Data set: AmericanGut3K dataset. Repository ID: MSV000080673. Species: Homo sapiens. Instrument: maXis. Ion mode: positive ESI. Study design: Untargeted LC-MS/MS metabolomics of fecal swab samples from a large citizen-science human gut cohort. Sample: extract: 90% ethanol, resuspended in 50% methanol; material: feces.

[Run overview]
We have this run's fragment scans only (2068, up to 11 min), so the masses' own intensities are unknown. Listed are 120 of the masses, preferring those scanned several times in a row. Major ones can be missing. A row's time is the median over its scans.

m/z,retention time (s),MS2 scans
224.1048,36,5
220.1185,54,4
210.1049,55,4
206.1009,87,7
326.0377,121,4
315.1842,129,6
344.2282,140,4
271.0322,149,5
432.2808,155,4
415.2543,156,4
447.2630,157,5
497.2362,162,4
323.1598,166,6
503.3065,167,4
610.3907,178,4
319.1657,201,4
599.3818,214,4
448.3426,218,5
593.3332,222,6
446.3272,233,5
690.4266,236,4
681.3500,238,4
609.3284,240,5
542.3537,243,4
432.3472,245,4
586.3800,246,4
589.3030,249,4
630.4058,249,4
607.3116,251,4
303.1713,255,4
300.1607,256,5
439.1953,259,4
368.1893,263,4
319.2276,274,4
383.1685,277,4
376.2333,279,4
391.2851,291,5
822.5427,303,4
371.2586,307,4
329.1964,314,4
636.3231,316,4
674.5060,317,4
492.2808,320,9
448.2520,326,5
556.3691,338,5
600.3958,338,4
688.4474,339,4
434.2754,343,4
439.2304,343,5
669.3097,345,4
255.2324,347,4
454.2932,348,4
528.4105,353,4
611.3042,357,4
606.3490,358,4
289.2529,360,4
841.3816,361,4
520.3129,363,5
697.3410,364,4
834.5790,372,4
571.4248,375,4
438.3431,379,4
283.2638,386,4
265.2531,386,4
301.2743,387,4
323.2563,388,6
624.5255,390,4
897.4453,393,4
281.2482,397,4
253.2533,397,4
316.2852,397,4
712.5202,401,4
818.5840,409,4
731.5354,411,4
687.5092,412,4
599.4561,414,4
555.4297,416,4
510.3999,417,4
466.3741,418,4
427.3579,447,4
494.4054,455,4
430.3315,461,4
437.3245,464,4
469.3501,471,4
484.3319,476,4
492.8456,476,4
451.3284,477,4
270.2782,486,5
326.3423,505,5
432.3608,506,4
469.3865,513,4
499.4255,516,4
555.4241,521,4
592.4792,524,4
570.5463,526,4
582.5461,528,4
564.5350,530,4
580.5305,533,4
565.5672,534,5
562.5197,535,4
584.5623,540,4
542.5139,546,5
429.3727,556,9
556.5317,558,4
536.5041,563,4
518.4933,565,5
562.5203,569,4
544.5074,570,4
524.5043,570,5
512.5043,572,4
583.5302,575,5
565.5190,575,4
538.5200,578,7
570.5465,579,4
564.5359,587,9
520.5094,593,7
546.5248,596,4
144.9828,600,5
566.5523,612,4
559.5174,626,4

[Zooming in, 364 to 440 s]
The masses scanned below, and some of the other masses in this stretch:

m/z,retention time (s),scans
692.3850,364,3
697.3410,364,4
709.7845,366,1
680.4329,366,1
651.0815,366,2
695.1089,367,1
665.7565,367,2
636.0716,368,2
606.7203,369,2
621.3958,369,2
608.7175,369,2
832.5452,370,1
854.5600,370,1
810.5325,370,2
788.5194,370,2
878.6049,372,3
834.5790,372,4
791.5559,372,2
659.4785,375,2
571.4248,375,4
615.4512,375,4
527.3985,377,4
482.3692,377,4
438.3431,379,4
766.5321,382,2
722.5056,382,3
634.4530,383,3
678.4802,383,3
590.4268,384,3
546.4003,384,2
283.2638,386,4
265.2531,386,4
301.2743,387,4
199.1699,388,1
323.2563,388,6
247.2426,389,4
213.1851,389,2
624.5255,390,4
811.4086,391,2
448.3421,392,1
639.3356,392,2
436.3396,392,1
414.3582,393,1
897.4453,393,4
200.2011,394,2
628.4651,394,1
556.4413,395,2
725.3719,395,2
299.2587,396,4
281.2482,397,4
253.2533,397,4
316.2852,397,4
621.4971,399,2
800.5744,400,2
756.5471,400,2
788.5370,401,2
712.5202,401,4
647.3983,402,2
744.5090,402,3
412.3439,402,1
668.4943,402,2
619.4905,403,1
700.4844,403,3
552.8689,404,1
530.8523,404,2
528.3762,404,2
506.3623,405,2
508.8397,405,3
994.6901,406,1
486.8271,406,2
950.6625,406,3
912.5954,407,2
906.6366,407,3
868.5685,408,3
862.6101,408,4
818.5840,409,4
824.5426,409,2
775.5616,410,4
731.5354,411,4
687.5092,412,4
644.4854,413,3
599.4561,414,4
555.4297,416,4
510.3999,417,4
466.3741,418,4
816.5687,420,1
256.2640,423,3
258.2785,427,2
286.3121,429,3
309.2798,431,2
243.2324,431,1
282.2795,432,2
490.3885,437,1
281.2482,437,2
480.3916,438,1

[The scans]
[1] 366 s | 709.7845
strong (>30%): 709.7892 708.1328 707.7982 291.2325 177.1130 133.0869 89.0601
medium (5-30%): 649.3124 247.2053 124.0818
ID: Low-mass fragments fit 89.0601 C4H9O2+. Possible markers: 89.0601 (polyethylene glycol unit).

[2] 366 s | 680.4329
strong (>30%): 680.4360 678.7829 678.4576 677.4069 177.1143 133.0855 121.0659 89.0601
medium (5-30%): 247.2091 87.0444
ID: Low-mass fragments fit 89.0601 C4H9O2+, 87.0444 C4H7O2+. Possible markers: 89.0601 (polyethylene glycol unit).

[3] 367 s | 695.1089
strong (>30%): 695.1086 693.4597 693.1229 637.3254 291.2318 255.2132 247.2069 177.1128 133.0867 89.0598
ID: Low-mass fragments fit 89.0598 C4H9O2+. Possible markers: 89.0598 (polyethylene glycol unit).

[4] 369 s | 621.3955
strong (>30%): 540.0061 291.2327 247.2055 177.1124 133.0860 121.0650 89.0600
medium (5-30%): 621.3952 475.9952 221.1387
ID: Low-mass fragments fit 121.0650 C8H9O+, 89.0600 C4H9O2+. Possible markers: 89.0600 (polyethylene glycol unit). Formula candidates: C30H57N2O11+, score 0.13.

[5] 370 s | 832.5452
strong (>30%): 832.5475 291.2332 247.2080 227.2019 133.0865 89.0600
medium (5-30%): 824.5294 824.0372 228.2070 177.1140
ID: Low-mass fragments fit 89.0600 C4H9O2+. Possible markers: 89.0600 (polyethylene glycol unit).

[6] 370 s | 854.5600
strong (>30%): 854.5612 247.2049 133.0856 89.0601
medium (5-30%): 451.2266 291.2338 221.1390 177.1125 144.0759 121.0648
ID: Low-mass fragments fit 121.0648 C8H9O+, 89.0601 C4H9O2+. Possible markers: 89.0601 (polyethylene glycol unit).

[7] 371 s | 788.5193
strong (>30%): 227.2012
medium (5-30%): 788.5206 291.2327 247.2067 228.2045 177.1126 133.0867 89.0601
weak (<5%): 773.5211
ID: Low-mass fragments fit 89.0601 C4H9O2+. Possible markers: 89.0601 (polyethylene glycol unit).

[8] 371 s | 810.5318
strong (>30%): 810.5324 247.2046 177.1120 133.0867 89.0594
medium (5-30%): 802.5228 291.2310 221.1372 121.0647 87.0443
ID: Low-mass fragments fit 121.0647 C8H9O+, 89.0594 C4H9O2+, 87.0443 C4H7O2+. Possible markers: 89.0594 (polyethylene glycol unit).

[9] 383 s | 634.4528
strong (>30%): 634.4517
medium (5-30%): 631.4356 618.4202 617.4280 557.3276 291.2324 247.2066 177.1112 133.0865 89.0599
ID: Assigned ions: 617.4280 C33H61O10+, 291.2324 C19H31O2+, 247.2066 C17H27O+, 89.0599 C4H9O2+. The ion is C33H64NO10+. Estimated probability 1.00. Likely class: Phenol ethers.

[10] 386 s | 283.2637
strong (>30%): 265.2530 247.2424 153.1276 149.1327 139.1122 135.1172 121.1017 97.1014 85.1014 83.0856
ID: The ion is C18H35O2+. Estimated probability 1.00.

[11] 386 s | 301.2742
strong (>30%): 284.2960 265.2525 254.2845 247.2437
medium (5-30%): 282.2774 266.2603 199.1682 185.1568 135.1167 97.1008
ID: Mass differences fit 2 H2O to 265.2525, 3 H2O to 247.2437. C18H37O3+; most likely C18H36O3 as [M+H]+. No structure assigned.

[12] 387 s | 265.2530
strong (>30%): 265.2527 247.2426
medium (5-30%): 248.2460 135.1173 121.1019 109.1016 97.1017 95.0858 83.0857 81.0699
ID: Comes out with scan 11, and the two masses fit one molecule, C18H36O3, as [M+H]+ there and [M+H-2H2O]+ here. So this ion is probably C18H33O+.

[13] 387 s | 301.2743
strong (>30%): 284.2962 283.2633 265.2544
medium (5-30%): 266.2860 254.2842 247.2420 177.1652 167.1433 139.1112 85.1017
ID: Mass differences fit H2O to 283.2633, 2 H2O to 265.2544, 3 H2O to 247.2420. The ion is C18H37O3+. A better scan would help confirm this. Some main peaks are unassigned, so the spectrum may be mixed.

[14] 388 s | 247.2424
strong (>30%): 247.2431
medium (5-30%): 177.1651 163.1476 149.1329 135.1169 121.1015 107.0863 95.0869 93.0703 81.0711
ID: Fragments: 135.1169 C10H15+, 121.1015 C9H13+. The ion is C18H31+. Estimated probability 1.00.

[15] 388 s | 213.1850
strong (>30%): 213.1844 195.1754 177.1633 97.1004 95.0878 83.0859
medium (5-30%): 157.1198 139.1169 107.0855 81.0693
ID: Mass differences fit H2O to 195.1754, 2 H2O to 177.1633. Assigned ions: 195.1754 C13H23O+, 177.1633 C13H21+, 97.1004 C7H13+. C13H25O2+; most likely C13H24O2 as [M+H]+. No structure assigned. Estimated probability 0.82. Likely class: Lactones.

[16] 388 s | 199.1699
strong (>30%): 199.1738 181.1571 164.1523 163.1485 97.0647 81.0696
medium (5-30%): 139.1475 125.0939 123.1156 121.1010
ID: Mass differences fit 2 H2O to 163.1485. Low-mass fragments fit 97.0647 C6H9O+, 81.0696 C6H9+.

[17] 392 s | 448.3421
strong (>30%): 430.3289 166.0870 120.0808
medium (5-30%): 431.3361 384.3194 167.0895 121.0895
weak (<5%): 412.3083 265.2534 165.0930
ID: The ion is C27H46NO4+. A better scan would help confirm this. Estimated probability 0.97.

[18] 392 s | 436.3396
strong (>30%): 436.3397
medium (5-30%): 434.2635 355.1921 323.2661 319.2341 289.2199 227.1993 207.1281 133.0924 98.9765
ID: The ion is C24H47NNaO4+. Another ion of the same compound would help confirm this.

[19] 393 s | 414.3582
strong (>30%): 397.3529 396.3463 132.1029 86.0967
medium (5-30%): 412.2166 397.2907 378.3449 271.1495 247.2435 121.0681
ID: Peaks explained: 396.3463 C24H46NO3+, 132.1029 C6H14NO2+, 86.0967 C5H12N+. The ion is C24H48NO4+. Estimated probability 1.00.

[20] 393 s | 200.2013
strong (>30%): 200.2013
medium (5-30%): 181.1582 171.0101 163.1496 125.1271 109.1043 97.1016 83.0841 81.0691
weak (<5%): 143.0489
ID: Fragment formulas: 97.1016 C7H13+, 81.0691 C6H9+. Best ion formula, uncertain: C12H26NO+.

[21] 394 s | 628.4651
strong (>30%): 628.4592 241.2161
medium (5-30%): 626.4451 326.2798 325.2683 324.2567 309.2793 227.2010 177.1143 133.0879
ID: Best ion formula, uncertain: C31H66NO11+. This spectrum alone may not be enough to confirm it. Estimated probability 0.56.

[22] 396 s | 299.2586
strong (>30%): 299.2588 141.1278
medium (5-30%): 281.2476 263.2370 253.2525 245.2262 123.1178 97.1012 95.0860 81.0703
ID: Fragment formulas: 253.2525 C17H33O+, 141.1278 C9H17O+. The ion is C18H35O3+. Estimated probability 1.00.

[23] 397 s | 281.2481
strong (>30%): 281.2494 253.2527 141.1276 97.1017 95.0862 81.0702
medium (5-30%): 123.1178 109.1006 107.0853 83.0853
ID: The ion is C18H33O2+. Estimated probability 1.00.

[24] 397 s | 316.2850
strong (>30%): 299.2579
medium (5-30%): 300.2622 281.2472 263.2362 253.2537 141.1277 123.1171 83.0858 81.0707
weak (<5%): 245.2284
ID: Peaks explained: 299.2579 C18H35O3+, 141.1277 C9H17O+. C18H38NO3+; most likely C18H34O3 as [M+NH4]+. No structure assigned. Estimated probability 0.98. Likely class: Fatty Acyls.
Structure candidates for C18H34O3 [M+NH4]+, most likely first:
- 10-Oxooctadecanoic acid, CCCCCCCCC(=O)CCCCCCCCC(=O)O: 0.28
- FA 18:1+1O, CCCCCCCCC1OC1CCCCCCCC(=O)O: 0.05
- something else: 0.67

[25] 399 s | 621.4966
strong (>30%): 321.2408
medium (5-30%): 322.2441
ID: Best ion formula, uncertain: C36H68NaO6+. What was isolated is the M+2 isotope of that ion. Estimated probability 0.55.

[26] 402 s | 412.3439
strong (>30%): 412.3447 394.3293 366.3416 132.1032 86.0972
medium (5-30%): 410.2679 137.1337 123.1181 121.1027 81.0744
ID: The ion is C24H46NO4+. A better scan would help confirm this.

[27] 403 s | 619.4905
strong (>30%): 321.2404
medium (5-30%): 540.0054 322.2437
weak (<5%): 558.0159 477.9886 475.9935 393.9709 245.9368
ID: The ion is C36H68NaO6+. Estimated probability 0.90.

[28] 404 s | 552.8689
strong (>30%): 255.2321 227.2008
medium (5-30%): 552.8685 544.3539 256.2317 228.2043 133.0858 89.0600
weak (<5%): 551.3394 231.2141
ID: Low-mass fragments fit 89.0600 C4H9O2+.

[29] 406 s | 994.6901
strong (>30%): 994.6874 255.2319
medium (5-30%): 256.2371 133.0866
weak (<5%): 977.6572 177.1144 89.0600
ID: Assigned product ions: 255.2319 C16H31O2+, 89.0600 C4H9O2+. [M+NH4]+ of C48H96O19; a weak lead is CCCCCCCCCCCCCC(=O)OCCOCCOCCOCCOCCOCCOCCOCCOCCOCCOCCOCCOCCOCCOCCOCCOCCO or something close to it. Estimated probability 0.67.

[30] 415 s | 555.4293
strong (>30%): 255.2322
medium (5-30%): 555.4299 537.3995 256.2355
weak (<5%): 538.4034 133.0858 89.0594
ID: Formula candidates: C33H55N4O3+, score 0.14.

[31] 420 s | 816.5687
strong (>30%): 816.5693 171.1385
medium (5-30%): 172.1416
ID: C40H82NO15+; most likely C40H78O15 as [M+NH4]+. No structure assigned. Estimated probability 0.98.
Structure candidates for C40H78O15 [M+NH4]+, most likely first:
- CCCCCCCC(=O)OCCOCCOCCOCCOCCOCCOCCOCCOCCOCCOCCOCCOC(=O)CCCCCCC: 0.43
- CCCCCCCCCC(=O)OCCOCCOCCOCCOCCOCCOCCOCCOCCOCCOCCOCCOC(=O)CCCCC: 0.12
- CCCCC(CC)C(=O)OCCOCCOCCOCCOCCOCCOCCOCCOCCOCCOCCOCCOC(=O)C(CC)CCCC: 0.11
- CCCCCCCC(=O)OCCOCCOCCOCCOCCOCCOCCOCCOCCOCCOCCOCCOC(=O)C(CC)CCCC: 0.09
- something else: 0.25

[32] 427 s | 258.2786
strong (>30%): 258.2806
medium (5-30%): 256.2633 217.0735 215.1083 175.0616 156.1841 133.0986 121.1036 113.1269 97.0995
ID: Best ion formula, uncertain: C16H36NO+. A better scan would help confirm this.

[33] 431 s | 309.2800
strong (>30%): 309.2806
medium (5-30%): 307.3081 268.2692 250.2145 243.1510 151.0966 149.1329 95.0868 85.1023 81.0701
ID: Best ion formula, uncertain: C20H37O2+. A better scan would help confirm this.

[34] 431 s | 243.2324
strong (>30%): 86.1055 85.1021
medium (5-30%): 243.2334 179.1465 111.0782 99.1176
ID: The ion is C15H31O2+. Estimated probability 0.93.
Structure candidates for C15H30O2 [M+H]+, most likely first:
- [(2R,4R,6R,8R)-2,4,6,8-tetramethyldecyl] formate, CCC(C)CC(C)CC(C)CC(C)COC=O: 0.12
- Methyl 2,4,8-trimethylundecanoate, CCCC(C)CCCC(C)CC(C)C(=O)OC: 0.06
- 2,6,10-Trimethyldodecanoic acid, CCC(C)CCCC(C)CCCC(C)C(=O)O: 0.04
- something else: 0.78

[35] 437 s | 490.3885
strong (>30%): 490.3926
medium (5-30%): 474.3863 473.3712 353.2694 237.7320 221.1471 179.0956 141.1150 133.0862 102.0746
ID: Best ion formula, uncertain: C30H52NO4+. A better scan would help confirm this.

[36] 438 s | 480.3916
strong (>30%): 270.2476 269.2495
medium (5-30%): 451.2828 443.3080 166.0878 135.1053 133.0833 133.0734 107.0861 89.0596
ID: Low-mass fragments fit 107.0861 C8H11+, 89.0596 C4H9O2+. Possible markers: 89.0596 (polyethylene glycol unit).

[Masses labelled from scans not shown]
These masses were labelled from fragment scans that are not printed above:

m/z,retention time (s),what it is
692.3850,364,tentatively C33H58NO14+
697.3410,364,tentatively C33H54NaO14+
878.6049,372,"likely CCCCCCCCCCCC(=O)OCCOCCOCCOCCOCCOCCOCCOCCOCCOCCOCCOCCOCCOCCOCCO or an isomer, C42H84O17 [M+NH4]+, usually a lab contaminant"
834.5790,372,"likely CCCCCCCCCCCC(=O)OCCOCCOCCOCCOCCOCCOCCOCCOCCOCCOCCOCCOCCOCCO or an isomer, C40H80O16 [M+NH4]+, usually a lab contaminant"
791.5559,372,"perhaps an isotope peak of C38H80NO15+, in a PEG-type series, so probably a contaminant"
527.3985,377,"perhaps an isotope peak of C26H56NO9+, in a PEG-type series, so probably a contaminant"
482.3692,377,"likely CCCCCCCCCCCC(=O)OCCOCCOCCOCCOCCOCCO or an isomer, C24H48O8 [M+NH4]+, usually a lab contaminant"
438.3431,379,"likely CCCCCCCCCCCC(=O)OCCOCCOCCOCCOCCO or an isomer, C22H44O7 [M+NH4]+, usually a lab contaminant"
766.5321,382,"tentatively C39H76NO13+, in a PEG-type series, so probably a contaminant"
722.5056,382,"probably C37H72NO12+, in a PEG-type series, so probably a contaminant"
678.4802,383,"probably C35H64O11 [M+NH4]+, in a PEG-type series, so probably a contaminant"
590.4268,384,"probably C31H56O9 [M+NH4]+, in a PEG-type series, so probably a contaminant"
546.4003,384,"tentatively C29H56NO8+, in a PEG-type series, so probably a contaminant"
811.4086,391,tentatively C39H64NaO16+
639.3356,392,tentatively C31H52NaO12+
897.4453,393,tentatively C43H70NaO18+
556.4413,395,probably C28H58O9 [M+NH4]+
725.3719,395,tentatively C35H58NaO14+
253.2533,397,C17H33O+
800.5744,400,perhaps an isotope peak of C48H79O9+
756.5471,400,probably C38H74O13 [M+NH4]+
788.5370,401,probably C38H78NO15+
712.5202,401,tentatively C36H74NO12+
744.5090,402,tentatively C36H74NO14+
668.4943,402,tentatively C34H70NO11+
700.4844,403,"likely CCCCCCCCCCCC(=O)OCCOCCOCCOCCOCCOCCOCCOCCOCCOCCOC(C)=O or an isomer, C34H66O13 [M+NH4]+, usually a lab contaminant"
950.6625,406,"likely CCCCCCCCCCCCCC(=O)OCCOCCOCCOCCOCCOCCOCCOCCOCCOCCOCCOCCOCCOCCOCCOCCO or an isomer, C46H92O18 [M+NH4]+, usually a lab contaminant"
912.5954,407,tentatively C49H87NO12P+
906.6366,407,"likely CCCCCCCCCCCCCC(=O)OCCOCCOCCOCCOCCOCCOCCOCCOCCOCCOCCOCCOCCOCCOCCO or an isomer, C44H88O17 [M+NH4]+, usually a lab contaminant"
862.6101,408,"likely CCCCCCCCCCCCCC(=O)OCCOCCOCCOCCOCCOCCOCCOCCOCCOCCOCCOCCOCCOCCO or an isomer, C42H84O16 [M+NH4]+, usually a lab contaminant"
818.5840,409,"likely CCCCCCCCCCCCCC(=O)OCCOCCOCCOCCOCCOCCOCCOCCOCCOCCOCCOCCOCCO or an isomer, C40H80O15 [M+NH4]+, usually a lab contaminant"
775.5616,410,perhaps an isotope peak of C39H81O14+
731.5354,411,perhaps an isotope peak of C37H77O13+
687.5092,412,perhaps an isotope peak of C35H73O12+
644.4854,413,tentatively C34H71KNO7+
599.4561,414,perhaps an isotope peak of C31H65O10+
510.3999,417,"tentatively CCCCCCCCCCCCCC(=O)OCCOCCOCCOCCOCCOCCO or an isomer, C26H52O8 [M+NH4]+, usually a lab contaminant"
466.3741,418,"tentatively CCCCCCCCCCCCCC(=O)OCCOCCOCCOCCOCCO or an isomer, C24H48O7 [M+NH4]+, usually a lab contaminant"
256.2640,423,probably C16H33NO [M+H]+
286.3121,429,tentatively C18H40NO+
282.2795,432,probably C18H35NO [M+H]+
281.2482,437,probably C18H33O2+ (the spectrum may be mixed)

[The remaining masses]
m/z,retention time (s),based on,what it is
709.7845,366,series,"likely a PEG-type polymer or detergent, in a series with steps of C2H4O"
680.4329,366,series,"likely a PEG-type polymer or detergent, in a series with steps of C2H4O"
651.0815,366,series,"likely a PEG-type polymer or detergent, in a series with steps of C2H4O"
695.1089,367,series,"likely a PEG-type polymer or detergent, in a series with steps of C2H4O"
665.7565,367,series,"likely a PEG-type polymer or detergent, in a series with steps of C2H4O"
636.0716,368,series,"likely a PEG-type polymer or detergent, in a series with steps of C2H4O"
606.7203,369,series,"likely a PEG-type polymer or detergent, in a series with steps of C2H4O"
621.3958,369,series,"likely a PEG-type polymer or detergent, in a series with steps of C2H4O"
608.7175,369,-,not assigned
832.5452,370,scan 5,not assigned
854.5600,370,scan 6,not assigned
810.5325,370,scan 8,not assigned
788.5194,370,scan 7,not assigned
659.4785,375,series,"likely a PEG-type polymer or detergent, in a series with steps of C2H4O"
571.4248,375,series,"likely a PEG-type polymer or detergent, in a series with steps of C2H4O"
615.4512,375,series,"likely a PEG-type polymer or detergent, in a series with steps of C2H4O"
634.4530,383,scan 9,"C33H64NO10+, in a PEG-type series, so probably a contaminant"
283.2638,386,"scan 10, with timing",probably [M+H-H2O]+ of the molecule that gives 301.2743 (C18H36O3)
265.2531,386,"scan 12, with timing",probably [M+H-2H2O]+ of the molecule that gives 301.2743 (C18H36O3)
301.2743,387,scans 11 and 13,probably C18H36O3 [M+H]+
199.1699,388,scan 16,not assigned
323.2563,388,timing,probably [M+Na]+ of the molecule that gives 301.2743 (C18H36O3)
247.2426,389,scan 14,C18H31+
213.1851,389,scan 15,probably C13H24O2 [M+H]+
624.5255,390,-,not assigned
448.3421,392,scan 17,probably C27H46NO4+
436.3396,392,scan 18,probably C24H47NNaO4+
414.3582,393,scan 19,C24H48NO4+
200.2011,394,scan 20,tentatively C12H26NO+
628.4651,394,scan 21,tentatively C31H66NO11+
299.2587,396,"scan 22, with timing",probably [M+H]+ of the molecule that gives 316.2852 (C18H34O3)
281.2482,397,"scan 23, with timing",probably [M+H-H2O]+ of the molecule that gives 316.2852 (C18H34O3)
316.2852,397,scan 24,probably C18H34O3 [M+NH4]+
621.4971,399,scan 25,perhaps an isotope peak of C36H68NaO6+
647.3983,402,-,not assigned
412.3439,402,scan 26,probably C24H46NO4+
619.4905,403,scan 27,C36H68NaO6+
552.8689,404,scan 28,not assigned
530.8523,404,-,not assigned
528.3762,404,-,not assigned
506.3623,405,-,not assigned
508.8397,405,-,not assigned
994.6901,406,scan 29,"tentatively CCCCCCCCCCCCCC(=O)OCCOCCOCCOCCOCCOCCOCCOCCOCCOCCOCCOCCOCCOCCOCCOCCOCCO or an isomer, C48H96O19 [M+NH4]+, usually a lab contaminant"
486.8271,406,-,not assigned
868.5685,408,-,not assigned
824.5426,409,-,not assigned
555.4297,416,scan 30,not assigned
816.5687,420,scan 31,probably C40H78O15 [M+NH4]+
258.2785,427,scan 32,tentatively C16H36NO+
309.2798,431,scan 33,tentatively C20H37O2+
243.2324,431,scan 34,C15H31O2+
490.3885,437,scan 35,tentatively C30H52NO4+
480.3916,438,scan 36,not assigned

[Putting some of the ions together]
- At 387 s, 4 masses probably come from one molecule, C18H36O3: 301.2743 [M+H]+, 323.2563 [M+Na]+, 283.2638 [M+H-H2O]+ and 265.2531 [M+H-2H2O]+.
- At 397 s, 3 masses probably come from one molecule, C18H34O3: 316.2852 [M+NH4]+, 299.2587 [M+H]+ and 281.2482 [M+H-H2O]+.